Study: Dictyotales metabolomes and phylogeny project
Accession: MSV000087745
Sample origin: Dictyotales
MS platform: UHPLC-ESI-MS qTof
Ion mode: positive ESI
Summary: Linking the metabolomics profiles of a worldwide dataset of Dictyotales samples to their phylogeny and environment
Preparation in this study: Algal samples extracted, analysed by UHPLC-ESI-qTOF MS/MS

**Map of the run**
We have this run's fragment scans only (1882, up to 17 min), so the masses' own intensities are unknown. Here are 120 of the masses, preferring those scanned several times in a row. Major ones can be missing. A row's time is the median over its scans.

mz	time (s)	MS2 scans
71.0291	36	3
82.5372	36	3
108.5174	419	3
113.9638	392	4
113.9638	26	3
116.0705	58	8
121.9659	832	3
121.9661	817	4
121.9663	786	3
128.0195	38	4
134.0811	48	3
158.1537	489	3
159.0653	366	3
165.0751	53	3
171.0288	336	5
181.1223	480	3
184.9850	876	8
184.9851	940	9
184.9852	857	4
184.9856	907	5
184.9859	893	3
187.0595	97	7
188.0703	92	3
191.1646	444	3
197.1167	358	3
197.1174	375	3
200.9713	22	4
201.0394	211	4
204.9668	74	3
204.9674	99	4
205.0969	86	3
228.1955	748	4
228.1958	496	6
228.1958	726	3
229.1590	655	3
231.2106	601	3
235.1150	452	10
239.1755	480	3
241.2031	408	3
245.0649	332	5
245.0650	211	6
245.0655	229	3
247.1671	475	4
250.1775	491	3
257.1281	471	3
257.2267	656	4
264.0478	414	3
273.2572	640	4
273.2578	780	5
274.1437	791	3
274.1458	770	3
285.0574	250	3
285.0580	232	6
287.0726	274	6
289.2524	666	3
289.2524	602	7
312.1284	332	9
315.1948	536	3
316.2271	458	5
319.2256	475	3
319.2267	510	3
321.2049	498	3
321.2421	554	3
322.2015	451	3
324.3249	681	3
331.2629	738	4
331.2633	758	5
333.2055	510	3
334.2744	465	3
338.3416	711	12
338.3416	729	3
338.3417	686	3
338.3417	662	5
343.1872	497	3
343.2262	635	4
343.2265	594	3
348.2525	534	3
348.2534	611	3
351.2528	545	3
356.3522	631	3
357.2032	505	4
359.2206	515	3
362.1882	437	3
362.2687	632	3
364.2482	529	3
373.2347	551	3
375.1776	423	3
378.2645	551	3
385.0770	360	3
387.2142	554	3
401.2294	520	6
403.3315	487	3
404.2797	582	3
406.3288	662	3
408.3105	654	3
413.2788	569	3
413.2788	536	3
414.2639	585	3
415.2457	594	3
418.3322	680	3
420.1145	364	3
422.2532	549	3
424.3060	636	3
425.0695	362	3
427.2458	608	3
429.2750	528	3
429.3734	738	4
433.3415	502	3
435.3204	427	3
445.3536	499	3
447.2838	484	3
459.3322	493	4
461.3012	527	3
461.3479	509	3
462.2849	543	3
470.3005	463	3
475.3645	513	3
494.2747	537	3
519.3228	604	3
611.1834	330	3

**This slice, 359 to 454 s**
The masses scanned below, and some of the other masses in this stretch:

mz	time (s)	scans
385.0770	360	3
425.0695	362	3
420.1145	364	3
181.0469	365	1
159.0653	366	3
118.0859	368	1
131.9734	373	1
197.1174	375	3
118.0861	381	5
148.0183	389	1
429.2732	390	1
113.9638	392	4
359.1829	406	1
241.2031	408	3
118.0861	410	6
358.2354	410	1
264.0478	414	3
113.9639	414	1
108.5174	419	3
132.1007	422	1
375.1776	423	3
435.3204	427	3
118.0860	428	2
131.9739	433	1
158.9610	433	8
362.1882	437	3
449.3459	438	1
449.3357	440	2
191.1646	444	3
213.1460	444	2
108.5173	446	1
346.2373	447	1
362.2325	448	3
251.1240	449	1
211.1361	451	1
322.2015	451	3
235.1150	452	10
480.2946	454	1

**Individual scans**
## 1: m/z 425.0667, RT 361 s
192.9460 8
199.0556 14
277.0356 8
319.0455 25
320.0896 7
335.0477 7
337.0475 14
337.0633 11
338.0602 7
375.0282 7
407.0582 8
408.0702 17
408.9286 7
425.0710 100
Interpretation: Mass differences fit H2O to 407.0582. No formula scored well. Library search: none.

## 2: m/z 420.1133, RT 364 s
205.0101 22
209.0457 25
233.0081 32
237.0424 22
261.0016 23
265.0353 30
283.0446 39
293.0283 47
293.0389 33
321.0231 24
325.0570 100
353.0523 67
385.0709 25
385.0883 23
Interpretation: No formula scored well. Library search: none.

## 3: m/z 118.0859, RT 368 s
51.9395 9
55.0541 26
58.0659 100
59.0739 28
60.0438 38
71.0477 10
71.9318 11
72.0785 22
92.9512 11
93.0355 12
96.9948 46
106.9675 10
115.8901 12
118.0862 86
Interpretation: Ion formula C5H12NO2+; adduct and structure open. (p = 1.00).
Peak assignments: 118.0862 precursor; 60.0438 C2H6NO+; 58.0659 C3H8N+; 55.0541 C4H7+

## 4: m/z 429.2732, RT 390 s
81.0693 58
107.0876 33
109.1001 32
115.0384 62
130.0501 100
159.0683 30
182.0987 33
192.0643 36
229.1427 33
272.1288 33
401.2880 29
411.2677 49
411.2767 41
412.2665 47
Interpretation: Low-mass fragments fit 130.0501 C5H8NO3+, 115.0384 C5H7O3+, 81.0693 C6H9+. No formula scored well. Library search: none.

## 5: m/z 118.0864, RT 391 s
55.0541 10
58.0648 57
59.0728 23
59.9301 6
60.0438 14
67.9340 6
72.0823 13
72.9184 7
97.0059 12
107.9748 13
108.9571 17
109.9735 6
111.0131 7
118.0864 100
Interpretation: Ion formula C5H12NO2+; adduct and structure open. (p = 0.98).
Peak assignments: 118.0864 precursor; 60.0438 C2H6NO+; 58.0648 C3H8N+; 55.0541 C4H7+

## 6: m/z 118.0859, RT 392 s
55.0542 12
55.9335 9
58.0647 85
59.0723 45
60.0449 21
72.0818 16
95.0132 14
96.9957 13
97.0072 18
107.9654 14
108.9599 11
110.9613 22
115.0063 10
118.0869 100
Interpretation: Ion formula C5H12NO2+; adduct and structure open. (p = 1.00). Likely class: Carboxylic acids and derivatives.
Peak assignments: 118.0869 precursor; 60.0449 C2H6NO+; 58.0647 C3H8N+; 55.0542 C4H7+

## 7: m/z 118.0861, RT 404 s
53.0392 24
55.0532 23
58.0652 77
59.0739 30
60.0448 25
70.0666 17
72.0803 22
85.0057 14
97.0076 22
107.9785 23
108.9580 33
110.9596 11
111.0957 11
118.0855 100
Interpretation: Ion formula C5H12NO2+; adduct and structure open. (p = 1.00).
Peak assignments: 118.0855 precursor; 72.0803 C4H10N+; 60.0448 C2H6NO+; 58.0652 C3H8N+; 53.0392 C4H5+

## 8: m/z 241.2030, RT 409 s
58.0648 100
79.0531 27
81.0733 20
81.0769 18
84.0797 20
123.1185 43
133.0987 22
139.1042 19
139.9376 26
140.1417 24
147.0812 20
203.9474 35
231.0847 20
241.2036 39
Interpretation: Low-mass fragments fit 58.0648 C3H8N+. No formula scored well. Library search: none.

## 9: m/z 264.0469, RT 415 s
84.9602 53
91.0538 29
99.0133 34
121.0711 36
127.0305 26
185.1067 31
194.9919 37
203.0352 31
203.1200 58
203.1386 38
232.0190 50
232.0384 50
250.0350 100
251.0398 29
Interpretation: No formula scored well. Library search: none.

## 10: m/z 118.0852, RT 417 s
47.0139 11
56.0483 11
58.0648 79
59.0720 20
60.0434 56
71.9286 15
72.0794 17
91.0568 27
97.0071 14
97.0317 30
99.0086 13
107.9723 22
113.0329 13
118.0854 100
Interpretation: Mass differences fit CH2O2 to 72.0794, C2H4O2 to 58.0648. Low-mass fragments fit 58.0648 C3H8N+. No formula scored well. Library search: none.

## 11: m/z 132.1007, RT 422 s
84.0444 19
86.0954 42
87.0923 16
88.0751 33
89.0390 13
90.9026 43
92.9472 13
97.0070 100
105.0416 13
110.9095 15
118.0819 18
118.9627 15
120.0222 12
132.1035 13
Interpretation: Mass differences fit CH2O2 to 86.0954. Low-mass fragments fit 88.0751 C4H10NO+, 87.0923 C4H11N2+. No formula scored well. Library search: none.

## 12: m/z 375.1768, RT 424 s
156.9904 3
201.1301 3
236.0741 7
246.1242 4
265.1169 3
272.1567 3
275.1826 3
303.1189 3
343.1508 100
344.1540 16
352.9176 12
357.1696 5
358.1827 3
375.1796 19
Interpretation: Best ion formula, uncertain: C19H28NaO6+. (p = 0.83).
Peak assignments: 375.1796 precursor; 343.1508 C18H24NaO5+

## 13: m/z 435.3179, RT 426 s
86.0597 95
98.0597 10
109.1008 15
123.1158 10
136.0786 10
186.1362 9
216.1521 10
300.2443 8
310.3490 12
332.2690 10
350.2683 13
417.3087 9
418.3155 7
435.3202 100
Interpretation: Low-mass fragments fit 109.1008 C8H13+, 86.0597 C4H8NO+. No formula scored well. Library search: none.

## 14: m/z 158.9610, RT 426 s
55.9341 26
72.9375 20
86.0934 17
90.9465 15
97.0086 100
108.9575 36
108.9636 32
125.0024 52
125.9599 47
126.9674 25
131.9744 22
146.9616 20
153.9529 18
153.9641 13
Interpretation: Reads as inorganic or metal-containing ion. (p = 0.80)

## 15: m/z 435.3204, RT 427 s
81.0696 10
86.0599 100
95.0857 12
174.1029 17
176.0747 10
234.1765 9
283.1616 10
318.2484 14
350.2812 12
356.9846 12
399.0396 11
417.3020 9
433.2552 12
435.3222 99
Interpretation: Best ion formula, uncertain: C25H43N2O4+. (p = 0.59).
Peak assignments: 435.3222 precursor; 350.2812 C22H38O3+•; 174.1029 C12H14O+•; 95.0857 C7H11+; 86.0599 C4H8NO+; 81.0696 C6H9+

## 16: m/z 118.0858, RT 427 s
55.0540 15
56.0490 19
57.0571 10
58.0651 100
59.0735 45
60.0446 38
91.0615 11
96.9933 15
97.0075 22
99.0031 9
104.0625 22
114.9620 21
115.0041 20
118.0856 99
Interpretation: Ion formula C5H12NO2+; adduct and structure open. (p = 1.00).
Peak assignments: 118.0856 precursor; 60.0446 C2H6NO+; 58.0651 C3H8N+; 56.0490 C3H6N+; 55.0540 C4H7+

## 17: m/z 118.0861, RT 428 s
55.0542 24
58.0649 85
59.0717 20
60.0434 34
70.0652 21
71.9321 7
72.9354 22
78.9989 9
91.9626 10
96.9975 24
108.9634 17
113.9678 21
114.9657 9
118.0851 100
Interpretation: Ion formula C5H12NO2+; adduct and structure open.

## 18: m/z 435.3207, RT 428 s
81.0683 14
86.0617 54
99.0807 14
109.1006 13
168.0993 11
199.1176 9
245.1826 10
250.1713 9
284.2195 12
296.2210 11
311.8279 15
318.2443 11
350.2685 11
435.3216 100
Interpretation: Low-mass fragments fit 109.1006 C8H13+, 99.0807 C6H11O+. No formula scored well. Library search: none.

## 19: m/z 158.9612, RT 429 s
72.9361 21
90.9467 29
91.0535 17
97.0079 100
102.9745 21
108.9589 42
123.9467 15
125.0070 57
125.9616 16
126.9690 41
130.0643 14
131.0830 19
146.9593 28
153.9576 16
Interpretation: Reads as inorganic or metal-containing ion. (p = 0.80)

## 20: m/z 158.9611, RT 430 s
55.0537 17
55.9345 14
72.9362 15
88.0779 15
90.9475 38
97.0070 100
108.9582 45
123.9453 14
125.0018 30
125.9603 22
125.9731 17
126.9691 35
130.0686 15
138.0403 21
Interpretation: Reads as inorganic or metal-containing ion. A better scan would help confirm this. (p = 0.78)

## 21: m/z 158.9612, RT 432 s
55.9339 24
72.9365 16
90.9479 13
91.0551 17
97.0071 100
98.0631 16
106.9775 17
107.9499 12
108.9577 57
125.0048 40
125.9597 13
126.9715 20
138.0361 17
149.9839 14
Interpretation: Reads as inorganic or metal-containing ion. (p = 0.80)

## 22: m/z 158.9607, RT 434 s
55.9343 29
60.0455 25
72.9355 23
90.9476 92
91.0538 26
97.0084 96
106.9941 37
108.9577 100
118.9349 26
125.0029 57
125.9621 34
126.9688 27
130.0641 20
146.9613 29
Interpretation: Reads as inorganic or metal-containing ion. (p = 0.80)

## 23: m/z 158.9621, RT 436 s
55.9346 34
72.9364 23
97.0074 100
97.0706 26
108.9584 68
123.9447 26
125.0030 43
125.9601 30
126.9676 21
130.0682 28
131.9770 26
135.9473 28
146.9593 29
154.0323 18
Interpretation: Reads as salt cluster ion. (p = 0.80)

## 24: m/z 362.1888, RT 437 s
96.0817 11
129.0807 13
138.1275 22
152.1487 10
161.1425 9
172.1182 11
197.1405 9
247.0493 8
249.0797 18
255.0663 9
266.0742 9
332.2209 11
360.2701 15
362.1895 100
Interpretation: Low-mass fragments fit 138.1275 C9H16N+, 96.0817 C6H10N+. No formula scored well. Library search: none.

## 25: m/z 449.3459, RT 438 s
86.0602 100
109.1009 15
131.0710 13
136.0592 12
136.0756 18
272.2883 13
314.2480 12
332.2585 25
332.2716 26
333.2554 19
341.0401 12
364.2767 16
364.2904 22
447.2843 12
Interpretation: Low-mass fragments fit 131.0710 C6H11O3+, 109.1009 C8H13+, 86.0602 C4H8NO+. No formula scored well. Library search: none.

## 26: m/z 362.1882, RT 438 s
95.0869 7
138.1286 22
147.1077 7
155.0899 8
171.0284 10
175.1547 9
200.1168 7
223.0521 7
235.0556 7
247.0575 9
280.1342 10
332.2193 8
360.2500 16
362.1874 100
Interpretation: No formula scored well. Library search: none.

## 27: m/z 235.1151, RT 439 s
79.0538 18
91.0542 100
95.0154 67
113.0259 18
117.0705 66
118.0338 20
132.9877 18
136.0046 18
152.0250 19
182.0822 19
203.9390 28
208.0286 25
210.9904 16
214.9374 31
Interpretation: Low-mass fragments fit 117.0705 C9H9+, 91.0542 C7H7+, 79.0538 C6H7+. No formula scored well. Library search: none.

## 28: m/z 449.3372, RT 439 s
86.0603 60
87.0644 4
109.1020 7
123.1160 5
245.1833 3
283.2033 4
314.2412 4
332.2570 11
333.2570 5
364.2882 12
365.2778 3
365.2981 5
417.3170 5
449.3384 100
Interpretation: Best ion formula, uncertain: C26H45N2O4+. (p = 0.83).
Peak assignments: 449.3384 precursor; 365.2778 C21H37N2O3+; 364.2882 C25H36N2+•; 333.2570 C25H33+; 332.2570 C21H34NO2+; 123.1160 C9H15+; 109.1020 C8H13+; 86.0603 C4H8NO+

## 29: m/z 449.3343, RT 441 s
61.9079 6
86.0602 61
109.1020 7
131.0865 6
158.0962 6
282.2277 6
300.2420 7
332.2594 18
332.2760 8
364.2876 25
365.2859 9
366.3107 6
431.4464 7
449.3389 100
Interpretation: Best ion formula, uncertain: C26H45N2O4+. A better scan would help confirm this. (p = 0.79).
Peak assignments: 449.3389 precursor; 364.2876 C25H36N2+•; 332.2594 C21H34NO2+; 158.0962 C11H12N+; 109.1020 C8H13+; 86.0602 C4H8NO+

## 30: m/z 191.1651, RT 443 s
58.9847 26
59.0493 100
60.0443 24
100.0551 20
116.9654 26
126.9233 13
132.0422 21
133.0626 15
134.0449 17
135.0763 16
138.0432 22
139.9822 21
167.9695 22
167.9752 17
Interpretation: Best ion formula, uncertain: C10H23O3+. A better scan would help confirm this. Some main peaks are unassigned, so the spectrum may be mixed.

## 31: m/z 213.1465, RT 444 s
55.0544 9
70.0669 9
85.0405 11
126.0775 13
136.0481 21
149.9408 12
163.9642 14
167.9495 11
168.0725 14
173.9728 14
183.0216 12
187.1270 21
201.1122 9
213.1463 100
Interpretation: No formula scored well. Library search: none.

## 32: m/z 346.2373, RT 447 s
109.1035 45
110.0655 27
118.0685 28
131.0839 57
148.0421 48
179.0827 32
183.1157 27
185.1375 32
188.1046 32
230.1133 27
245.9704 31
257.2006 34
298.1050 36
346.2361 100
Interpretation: Best ion formula, uncertain: C21H32NO3+. Some main peaks are unassigned, so the spectrum may be mixed.

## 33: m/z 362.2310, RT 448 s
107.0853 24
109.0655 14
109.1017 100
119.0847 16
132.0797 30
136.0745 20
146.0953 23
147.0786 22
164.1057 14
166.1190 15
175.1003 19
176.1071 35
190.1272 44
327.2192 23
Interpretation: Ion formula C21H32NO4+; adduct and structure open. A better scan would help confirm this.

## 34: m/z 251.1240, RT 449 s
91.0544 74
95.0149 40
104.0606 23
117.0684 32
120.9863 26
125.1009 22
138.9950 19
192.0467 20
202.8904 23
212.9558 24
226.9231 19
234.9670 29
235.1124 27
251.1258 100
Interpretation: No formula scored well. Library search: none.

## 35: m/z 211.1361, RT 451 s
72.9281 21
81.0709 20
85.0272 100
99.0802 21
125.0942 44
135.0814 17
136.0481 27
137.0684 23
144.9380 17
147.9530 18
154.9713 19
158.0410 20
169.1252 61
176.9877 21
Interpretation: Mass differences fit C2H2O to 169.1252. No formula scored well. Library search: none.

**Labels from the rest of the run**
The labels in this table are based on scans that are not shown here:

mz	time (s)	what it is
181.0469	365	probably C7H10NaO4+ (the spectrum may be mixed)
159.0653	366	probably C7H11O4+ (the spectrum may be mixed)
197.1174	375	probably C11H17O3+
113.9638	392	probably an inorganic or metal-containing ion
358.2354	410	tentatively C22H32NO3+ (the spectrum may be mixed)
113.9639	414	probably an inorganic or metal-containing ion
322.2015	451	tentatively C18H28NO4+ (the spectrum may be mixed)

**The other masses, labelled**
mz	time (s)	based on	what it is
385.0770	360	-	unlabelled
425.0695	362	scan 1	unlabelled
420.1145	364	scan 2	unlabelled
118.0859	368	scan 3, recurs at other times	C5H12NO2+ (perhaps background, or a peak's tail)
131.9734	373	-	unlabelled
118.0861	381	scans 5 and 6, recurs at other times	C5H12NO2+ (perhaps background, or a peak's tail)
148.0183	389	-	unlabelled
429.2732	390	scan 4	unlabelled
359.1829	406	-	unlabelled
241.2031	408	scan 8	unlabelled
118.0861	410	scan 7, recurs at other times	C5H12NO2+ (perhaps background, or a peak's tail)
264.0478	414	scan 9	unlabelled
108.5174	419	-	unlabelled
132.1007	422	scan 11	unlabelled
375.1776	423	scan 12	tentatively C19H28NaO6+
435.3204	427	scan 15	tentatively C25H43N2O4+
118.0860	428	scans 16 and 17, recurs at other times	C5H12NO2+ (perhaps background, or a peak's tail)
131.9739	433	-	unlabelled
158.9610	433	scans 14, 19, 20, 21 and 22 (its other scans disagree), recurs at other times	probably an inorganic or metal-containing ion (perhaps background, or a peak's tail)
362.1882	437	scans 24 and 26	unlabelled
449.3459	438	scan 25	unlabelled
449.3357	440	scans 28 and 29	tentatively C26H45N2O4+
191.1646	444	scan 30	tentatively C10H23O3+ (the spectrum may be mixed)
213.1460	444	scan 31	unlabelled
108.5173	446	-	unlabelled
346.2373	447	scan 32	tentatively C21H32NO3+ (the spectrum may be mixed)
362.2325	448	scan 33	probably C21H32NO4+
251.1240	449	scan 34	unlabelled
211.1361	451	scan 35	unlabelled
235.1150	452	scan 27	unlabelled
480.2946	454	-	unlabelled